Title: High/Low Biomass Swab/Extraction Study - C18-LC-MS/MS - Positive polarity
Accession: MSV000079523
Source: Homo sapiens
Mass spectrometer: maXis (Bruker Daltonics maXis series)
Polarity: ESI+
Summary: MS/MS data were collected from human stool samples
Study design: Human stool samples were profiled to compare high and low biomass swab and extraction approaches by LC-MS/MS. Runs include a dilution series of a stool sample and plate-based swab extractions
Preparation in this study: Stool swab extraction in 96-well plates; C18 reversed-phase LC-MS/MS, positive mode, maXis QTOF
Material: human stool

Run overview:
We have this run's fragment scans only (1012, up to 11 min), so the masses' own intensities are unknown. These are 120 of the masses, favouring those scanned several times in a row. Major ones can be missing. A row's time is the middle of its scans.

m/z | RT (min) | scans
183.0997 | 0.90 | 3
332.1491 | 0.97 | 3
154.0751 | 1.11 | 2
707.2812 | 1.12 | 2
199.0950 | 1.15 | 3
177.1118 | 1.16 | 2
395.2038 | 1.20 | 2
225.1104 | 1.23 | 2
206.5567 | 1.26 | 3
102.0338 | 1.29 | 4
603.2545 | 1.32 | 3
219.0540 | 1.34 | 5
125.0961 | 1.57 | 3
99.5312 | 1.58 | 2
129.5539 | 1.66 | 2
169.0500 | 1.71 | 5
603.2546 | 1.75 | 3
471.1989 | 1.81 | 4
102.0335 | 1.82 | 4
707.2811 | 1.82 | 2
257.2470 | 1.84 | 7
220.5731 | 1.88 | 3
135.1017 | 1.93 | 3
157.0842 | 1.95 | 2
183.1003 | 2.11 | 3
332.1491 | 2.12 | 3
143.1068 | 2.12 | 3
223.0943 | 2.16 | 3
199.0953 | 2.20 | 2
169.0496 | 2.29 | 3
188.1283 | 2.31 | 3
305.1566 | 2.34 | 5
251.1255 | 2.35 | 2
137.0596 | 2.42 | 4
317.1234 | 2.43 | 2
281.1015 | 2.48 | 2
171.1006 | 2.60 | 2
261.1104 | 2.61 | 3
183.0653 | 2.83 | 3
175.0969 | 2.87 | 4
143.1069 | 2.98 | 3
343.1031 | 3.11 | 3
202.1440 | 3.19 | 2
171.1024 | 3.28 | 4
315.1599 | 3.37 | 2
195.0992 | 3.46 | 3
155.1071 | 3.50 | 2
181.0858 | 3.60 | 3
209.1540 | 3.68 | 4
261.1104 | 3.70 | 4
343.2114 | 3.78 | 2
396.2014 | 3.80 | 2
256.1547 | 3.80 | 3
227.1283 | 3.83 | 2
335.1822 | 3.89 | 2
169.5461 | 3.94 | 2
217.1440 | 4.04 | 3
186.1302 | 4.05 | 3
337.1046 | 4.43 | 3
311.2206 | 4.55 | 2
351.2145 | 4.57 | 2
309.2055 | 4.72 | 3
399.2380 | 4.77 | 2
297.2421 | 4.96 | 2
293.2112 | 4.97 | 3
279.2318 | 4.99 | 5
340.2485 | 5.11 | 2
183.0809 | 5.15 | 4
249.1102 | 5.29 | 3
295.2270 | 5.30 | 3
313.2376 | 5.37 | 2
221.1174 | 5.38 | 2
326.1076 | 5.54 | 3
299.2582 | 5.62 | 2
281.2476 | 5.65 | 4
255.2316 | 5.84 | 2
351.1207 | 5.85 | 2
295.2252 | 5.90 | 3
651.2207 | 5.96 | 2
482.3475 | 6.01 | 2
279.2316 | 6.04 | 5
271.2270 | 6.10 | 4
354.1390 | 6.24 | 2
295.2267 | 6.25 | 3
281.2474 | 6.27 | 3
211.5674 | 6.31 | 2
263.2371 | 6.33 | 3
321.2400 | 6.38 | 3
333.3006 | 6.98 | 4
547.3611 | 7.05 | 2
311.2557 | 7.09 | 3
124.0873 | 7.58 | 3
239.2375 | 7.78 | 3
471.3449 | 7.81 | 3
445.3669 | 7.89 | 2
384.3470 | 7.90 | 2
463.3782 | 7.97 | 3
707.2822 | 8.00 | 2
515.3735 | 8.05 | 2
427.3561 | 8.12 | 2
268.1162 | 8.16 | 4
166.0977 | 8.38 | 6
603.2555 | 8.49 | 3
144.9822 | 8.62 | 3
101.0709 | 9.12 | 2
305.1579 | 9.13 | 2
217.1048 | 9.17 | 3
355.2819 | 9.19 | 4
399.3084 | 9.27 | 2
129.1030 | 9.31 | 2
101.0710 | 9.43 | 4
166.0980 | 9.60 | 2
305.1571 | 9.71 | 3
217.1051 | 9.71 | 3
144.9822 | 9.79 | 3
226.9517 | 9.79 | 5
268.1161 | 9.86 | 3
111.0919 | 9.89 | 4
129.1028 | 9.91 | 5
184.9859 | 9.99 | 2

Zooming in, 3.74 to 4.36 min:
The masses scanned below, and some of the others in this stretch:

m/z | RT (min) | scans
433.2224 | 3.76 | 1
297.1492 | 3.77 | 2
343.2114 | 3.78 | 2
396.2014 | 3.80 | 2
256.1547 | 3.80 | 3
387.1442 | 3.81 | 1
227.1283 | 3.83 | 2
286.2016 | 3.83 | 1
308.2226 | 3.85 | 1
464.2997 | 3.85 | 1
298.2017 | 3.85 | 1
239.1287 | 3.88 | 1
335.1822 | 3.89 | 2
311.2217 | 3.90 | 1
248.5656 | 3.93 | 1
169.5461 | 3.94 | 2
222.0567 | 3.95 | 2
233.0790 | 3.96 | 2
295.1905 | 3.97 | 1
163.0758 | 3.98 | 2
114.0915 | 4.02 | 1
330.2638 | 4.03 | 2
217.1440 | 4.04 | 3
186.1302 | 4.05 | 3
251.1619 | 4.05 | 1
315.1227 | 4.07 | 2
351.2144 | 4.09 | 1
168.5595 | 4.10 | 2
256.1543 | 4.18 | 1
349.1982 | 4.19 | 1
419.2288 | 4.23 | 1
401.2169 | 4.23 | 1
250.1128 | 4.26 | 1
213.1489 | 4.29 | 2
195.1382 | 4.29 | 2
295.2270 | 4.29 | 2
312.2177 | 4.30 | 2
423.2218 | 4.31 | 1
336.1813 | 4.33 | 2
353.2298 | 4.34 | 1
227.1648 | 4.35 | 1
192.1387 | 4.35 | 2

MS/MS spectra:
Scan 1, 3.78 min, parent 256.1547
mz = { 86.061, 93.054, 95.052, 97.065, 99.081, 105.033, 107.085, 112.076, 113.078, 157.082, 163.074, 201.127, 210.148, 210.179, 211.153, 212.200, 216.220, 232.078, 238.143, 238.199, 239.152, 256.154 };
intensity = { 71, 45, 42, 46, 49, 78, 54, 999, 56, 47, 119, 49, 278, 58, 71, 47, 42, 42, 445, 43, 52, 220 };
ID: Likely formula C13H21NO4 ([M+H]+, ion C13H22NO4+). (p = 0.90).
Fragment ions: m/z 256.154 precursor | m/z 238.143 C13H20NO3+ (H2O lost) | m/z 210.148 C12H20NO2+ (CH2O2 lost) | m/z 163.074 C10H11O2+ | m/z 112.076 C6H10NO+ | m/z 107.085 C8H11+ | m/z 105.033 C7H5O+ | m/z 99.081 C6H11O+ | m/z 97.065 C6H9O+ | m/z 93.054 C3H9O3+ | m/z 86.061 C4H8NO+

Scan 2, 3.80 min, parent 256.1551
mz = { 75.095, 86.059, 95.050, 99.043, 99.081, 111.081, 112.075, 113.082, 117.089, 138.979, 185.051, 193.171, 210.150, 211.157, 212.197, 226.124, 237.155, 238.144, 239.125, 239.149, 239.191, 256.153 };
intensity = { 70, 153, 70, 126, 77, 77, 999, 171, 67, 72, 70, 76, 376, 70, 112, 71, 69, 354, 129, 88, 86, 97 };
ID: Likely formula C13H21NO4 ([M+H]+, ion C13H22NO4+). (p = 0.72).
Fragment ions: m/z 256.153 precursor | m/z 238.144 C13H20NO3+ (H2O lost) | m/z 210.150 C12H20NO2+ (CH2O2 lost) | m/z 112.075 C6H10NO+ | m/z 111.081 C7H11O+ | m/z 99.081 C6H11O+ | m/z 99.043 C5H7O2+ | m/z 95.050 C6H7O+ | m/z 86.059 C4H8NO+

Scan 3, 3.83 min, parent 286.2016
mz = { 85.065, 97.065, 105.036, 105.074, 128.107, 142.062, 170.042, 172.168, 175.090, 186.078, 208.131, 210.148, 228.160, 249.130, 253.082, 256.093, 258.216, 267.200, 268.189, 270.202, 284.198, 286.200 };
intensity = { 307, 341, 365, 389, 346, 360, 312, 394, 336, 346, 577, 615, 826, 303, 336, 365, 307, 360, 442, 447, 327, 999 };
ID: Tentative composition C15H28NO4+. Some main peaks are unassigned, so the spectrum may be mixed.

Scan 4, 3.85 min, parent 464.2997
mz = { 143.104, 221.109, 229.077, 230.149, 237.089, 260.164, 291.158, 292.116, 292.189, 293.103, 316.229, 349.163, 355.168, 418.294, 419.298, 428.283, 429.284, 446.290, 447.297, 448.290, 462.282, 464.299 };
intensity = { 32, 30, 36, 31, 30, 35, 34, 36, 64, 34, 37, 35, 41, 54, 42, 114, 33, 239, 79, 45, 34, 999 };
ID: Tentative composition C26H42NO6+. (p = 0.54).
Fragment ions: m/z 464.299 precursor | m/z 446.290 C26H40NO5+ (H2O lost) | m/z 428.283 C26H38NO4+ (2 H2O lost) | m/z 418.294 C25H40NO4+ (CH2O2 lost) | m/z 349.163 C19H25O6+ | m/z 316.229 C20H30NO2+ | m/z 293.103 C15H17O6+ | m/z 292.189 C17H26NO3+ | m/z 292.116 C15H18NO5+ | m/z 291.158 C17H23O4+ | m/z 260.164 C16H22NO2+ | m/z 237.089 C16H13O2+

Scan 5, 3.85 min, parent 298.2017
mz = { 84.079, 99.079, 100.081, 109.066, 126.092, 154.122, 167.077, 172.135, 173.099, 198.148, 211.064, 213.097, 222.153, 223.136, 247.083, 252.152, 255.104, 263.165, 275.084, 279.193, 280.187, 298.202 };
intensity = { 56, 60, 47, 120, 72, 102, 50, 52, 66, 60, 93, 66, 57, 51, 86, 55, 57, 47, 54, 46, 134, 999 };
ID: Tentative composition C16H28NO4+.

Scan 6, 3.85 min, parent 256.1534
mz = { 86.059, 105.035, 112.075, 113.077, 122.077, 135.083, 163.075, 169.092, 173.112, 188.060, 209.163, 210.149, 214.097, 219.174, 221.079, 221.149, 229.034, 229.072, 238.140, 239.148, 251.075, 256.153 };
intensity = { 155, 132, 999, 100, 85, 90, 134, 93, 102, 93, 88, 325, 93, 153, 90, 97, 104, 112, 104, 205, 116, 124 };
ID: Tentative composition C13H22NO4+. (p = 0.54).
Fragment ions: m/z 256.153 precursor | m/z 210.149 C12H20NO2+ (CH2O2 lost) | m/z 163.075 C10H11O2+ | m/z 112.075 C6H10NO+ | m/z 105.035 C7H5O+ | m/z 86.059 C4H8NO+

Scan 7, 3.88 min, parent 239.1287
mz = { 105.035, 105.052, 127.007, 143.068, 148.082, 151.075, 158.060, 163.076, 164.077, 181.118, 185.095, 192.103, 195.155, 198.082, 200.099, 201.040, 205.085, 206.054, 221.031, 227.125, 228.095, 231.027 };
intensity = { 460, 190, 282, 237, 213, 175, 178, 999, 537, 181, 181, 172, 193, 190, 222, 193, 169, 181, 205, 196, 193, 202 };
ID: The ion is C13H19O4+. This scan alone may not settle the call. Some main peaks are unassigned, so the spectrum may be mixed.

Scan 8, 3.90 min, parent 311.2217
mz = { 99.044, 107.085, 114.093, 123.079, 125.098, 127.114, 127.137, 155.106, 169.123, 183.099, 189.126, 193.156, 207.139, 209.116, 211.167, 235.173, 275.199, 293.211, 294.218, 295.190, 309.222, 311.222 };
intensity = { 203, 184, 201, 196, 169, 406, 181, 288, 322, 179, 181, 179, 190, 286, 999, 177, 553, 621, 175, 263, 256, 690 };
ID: Tentative composition C18H31O4+. (p = 0.87).
Fragment ions: m/z 311.222 precursor | m/z 295.190 C17H27O4+ (CH4 lost) | m/z 293.211 C18H29O3+ (H2O lost) | m/z 275.199 C18H27O2+ (2 H2O lost) | m/z 211.167 C13H23O2+ | m/z 209.116 C12H17O3+ | m/z 207.139 C13H19O2+ | m/z 169.123 C10H17O2+ | m/z 155.106 C9H15O2+ | m/z 125.098 C8H13O+ | m/z 107.085 C8H11+ | m/z 99.044 C5H7O2+

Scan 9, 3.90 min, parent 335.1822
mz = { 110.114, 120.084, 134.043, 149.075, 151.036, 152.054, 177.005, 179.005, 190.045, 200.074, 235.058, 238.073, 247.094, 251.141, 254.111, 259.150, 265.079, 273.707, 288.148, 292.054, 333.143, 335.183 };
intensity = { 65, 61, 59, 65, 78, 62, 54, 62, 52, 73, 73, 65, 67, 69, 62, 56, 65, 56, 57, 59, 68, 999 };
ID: Tentative composition C17H28NaO5+. This ion alone may not settle the call.

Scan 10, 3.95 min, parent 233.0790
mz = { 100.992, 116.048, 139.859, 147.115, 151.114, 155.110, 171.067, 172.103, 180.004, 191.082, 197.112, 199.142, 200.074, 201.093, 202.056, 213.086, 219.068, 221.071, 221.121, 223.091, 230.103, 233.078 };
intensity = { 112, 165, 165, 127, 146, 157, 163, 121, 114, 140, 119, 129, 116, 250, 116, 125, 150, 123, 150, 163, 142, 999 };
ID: Tentative composition C11H14NaO4+. This ion alone may not settle the call. Some main peaks are unassigned, so the spectrum may be mixed.

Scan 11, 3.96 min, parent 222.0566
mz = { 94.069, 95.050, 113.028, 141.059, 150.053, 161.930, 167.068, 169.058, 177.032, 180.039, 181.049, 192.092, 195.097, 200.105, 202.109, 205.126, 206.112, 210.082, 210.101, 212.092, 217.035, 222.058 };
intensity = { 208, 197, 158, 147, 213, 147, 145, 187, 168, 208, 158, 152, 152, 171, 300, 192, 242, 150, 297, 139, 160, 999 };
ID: Tentative composition C9H13NNaO2S+. This ion alone may not settle the call. Some main peaks are unassigned, so the spectrum may be mixed.

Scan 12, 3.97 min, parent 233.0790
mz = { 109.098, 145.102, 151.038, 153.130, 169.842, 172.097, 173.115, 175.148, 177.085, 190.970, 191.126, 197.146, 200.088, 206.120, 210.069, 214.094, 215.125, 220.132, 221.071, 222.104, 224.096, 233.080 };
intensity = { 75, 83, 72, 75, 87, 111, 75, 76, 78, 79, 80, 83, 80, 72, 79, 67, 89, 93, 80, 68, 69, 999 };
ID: Tentative composition C11H14NaO4+. This ion alone may not settle the call.

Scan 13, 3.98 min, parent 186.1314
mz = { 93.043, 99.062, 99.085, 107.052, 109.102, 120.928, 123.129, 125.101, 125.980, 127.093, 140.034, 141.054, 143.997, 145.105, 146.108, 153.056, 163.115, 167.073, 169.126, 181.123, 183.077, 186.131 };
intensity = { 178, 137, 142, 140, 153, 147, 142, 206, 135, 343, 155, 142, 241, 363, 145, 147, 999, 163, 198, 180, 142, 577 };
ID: Low-mass fragments fit 109.102 C8H13+.

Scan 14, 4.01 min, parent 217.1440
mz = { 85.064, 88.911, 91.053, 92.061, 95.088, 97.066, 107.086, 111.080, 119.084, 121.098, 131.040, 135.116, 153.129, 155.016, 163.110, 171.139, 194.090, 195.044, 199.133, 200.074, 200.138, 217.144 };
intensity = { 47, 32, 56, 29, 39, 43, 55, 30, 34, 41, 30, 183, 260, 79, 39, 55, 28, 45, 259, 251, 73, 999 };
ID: The ion is C11H21O4+. (p = 0.98).
Candidates for C11H20O4 [M+H]+, with the chance of each: Undecanedioic acid, O=C(O)CCCCCCCCCC(=O)O 32% | not listed 68%
Fragment ions: m/z 217.144 precursor | m/z 199.133 C11H19O3+ (H2O lost) | m/z 171.139 C10H19O2+ (CH2O2 lost) | m/z 163.110 C11H15O+ (3 H2O lost) | m/z 153.129 C10H17O+ (CH2O2 + H2O lost) | m/z 135.116 C10H15+ | m/z 111.080 C7H11O+ | m/z 107.086 C8H11+ | m/z 97.066 C6H9O+ | m/z 91.053 C7H7+ | m/z 85.064 C5H9O+

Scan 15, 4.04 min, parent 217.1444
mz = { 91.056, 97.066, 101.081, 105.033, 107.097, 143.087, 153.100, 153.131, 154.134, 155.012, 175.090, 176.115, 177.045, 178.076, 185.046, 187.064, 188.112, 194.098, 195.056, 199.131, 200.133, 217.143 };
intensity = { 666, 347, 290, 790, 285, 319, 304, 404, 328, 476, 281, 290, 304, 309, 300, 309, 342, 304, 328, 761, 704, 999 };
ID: The ion is C11H21O4+. This scan alone may not settle the call. Some main peaks are unassigned, so the spectrum may be mixed.

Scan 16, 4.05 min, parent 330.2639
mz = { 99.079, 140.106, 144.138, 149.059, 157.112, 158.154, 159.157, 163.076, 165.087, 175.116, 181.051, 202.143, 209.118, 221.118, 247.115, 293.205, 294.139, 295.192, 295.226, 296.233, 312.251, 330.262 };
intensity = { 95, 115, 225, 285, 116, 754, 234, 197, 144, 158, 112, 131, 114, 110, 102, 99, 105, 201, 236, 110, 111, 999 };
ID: Tentative composition C18H36NO4+.

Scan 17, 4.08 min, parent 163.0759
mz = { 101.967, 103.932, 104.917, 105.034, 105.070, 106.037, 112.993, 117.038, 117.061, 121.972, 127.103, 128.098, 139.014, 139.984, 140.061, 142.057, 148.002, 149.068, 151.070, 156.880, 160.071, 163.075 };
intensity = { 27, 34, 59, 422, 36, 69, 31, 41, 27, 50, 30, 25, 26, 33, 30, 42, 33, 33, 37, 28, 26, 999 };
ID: Likely formula C10H10O2 ([M+H]+, ion C10H11O2+). (p = 0.85).
Candidates for C10H10O2 [M+H]+, with the chance of each: Benzoylacetone, CC(=O)CC(=O)c1ccccc1 31% | Allyl benzoate, C=CCOC(=O)c1ccccc1 15% | 1-(7-methoxycyclohepta-1,3,4,6-tetraen-1-yl)ethanone, COC1=CC=C=CC=C1C(C)=O 12% | not listed 42%
Fragment ions: m/z 163.075 precursor | m/z 105.070 C8H9+ (C2H2O2 lost) | m/z 105.034 C7H5O+ (C3H6O lost)

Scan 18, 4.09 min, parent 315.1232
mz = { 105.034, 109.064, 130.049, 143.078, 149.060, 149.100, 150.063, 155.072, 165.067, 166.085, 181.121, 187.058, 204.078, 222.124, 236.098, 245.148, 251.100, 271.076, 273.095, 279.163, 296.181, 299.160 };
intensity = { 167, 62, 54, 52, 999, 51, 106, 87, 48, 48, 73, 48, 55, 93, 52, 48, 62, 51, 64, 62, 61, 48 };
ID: Likely formula C18H18O5 ([M+H]+, ion C18H19O5+). (p = 0.80).
Candidates for C18H18O5 [M+H]+, with the chance of each: Diethylene glycol dibenzoate, O=C(OCCOCCOC(=O)c1ccccc1)c1ccccc1 31% | not listed 69%
Fragment ions: m/z 155.072 C8H11O3+ | m/z 149.060 C9H9O2+ | m/z 109.064 C7H9O+ | m/z 105.034 C7H5O+

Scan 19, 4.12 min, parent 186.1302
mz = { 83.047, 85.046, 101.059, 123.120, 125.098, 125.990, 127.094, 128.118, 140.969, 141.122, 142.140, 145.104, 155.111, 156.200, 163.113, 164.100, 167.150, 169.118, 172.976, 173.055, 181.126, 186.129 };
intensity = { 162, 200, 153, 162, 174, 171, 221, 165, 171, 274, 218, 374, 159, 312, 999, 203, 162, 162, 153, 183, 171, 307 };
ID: Losses from the precursor: CO2 to 142.140.

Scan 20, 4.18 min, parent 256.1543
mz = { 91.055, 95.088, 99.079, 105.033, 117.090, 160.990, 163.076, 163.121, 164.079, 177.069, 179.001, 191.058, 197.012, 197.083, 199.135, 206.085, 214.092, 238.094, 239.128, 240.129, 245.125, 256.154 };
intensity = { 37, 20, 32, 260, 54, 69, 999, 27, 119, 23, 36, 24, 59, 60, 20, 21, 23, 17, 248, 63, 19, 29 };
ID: Likely formula C13H18O4 ([M+NH4]+, ion C13H22NO4+). (p = 0.97).
Candidates for C13H18O4 [M+NH4]+, with the chance of each: 1-(2-hydroxypropoxy)propan-2-yl benzoate, CC(O)COCC(C)OC(=O)c1ccccc1 28% | 1-(1-hydroxypropan-2-yloxy)propan-2-yl benzoate, CC(CO)OCC(C)OC(=O)c1ccccc1 9% | 2-(2-hydroxypropoxy)propyl benzoate, CC(O)COC(C)COC(=O)c1ccccc1 7% | 2-(1-hydroxypropan-2-yloxy)propyl benzoate, CC(CO)OC(C)COC(=O)c1ccccc1 3% | not listed 53%
Fragment ions: m/z 256.154 precursor | m/z 239.128 C13H19O4+ (NH3 lost) | m/z 163.076 C10H11O2+ | m/z 117.090 C6H13O2+ | m/z 105.033 C7H5O+

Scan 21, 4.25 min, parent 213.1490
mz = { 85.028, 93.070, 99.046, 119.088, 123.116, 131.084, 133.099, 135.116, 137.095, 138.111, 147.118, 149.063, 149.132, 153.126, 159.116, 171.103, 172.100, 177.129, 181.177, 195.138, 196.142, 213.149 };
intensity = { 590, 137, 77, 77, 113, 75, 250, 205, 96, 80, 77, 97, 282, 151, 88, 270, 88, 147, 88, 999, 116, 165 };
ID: The ion is C12H21O3+. (p = 0.99).
Fragment ions: m/z 213.149 precursor | m/z 195.138 C12H19O2+ (H2O lost) | m/z 177.129 C12H17O+ (2 H2O lost) | m/z 171.103 C9H15O3+ (C3H6 lost) | m/z 159.116 C12H15+ (3 H2O lost) | m/z 153.126 C10H17O+ (C2H4O2 lost) | m/z 149.132 C11H17+ (CH2O2 + H2O lost) | m/z 147.118 C11H15+ | m/z 137.095 C9H13O+ (C3H8O2 lost) | m/z 135.116 C10H15+ (C2H6O3 lost) | m/z 131.084 C10H11+ | m/z 123.116 C9H15+ (C3H6O3 lost) | m/z 93.070 C7H9+ | m/z 85.028 C4H5O2+

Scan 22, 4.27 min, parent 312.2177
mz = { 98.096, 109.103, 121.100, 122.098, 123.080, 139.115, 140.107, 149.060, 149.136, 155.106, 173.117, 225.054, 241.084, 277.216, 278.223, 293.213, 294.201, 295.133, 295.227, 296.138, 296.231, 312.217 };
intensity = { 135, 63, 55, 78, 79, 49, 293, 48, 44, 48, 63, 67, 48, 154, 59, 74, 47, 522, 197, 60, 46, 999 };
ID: Tentative composition C17H30NO4+. This scan alone may not settle the call.

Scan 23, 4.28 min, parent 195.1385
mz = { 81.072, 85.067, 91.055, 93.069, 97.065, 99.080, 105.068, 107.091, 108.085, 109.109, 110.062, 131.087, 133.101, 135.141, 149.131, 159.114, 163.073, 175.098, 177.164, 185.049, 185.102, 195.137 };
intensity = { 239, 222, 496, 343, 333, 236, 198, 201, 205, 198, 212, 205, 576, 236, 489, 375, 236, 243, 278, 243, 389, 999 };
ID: The ion is C12H19O2+.

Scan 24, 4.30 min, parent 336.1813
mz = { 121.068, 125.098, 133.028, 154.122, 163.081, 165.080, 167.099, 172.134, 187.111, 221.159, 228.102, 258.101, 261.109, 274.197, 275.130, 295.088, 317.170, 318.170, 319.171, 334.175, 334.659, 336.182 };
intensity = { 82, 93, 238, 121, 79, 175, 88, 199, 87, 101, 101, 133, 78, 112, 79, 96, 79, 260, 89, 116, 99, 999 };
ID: Tentative composition C18H26NO5+.

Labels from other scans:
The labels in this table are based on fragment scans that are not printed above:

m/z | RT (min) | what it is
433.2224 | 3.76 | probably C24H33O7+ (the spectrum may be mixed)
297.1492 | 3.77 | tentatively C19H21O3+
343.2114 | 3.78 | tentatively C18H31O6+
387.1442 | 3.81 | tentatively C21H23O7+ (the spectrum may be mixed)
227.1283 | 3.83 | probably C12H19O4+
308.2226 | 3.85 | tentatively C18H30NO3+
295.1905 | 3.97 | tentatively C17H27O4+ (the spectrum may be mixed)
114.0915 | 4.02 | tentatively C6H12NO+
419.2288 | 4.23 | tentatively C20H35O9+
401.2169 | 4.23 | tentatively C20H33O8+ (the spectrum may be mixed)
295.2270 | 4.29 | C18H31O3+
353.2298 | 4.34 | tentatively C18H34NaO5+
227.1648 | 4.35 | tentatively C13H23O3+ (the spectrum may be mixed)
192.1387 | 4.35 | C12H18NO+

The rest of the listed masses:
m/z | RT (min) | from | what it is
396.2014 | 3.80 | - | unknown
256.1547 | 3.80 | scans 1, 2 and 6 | probably C13H21NO4 [M+H]+
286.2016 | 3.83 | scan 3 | tentatively C15H28NO4+ (the spectrum may be mixed)
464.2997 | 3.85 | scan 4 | tentatively C26H42NO6+
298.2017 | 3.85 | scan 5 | tentatively C16H28NO4+
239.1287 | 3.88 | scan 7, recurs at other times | probably C13H19O4+ (the spectrum may be mixed) (perhaps background, or a peak's tail)
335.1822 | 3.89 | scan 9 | tentatively C17H28NaO5+
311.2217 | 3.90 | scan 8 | tentatively C18H31O4+
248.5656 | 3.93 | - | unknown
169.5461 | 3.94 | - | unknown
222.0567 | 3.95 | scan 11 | tentatively C9H13NNaO2S+ (the spectrum may be mixed)
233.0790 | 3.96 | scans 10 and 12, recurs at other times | tentatively C11H14NaO4+ (the spectrum may be mixed) (perhaps background, or a peak's tail)
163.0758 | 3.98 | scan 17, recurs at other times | probably C10H10O2 [M+H]+ (perhaps background, or a peak's tail)
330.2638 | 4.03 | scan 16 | tentatively C18H36NO4+
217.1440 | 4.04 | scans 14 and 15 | C11H21O4+
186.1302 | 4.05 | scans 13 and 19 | unknown
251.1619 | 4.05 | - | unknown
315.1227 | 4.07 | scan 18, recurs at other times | probably C18H18O5 [M+H]+ (perhaps background, or a peak's tail)
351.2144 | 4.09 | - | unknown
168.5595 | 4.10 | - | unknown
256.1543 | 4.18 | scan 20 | probably C13H18O4 [M+NH4]+
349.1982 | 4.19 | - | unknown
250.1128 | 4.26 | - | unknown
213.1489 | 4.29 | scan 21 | C12H21O3+
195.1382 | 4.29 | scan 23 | probably C12H19O2+
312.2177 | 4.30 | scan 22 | tentatively C17H30NO4+
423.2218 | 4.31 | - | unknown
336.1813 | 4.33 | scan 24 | tentatively C18H26NO5+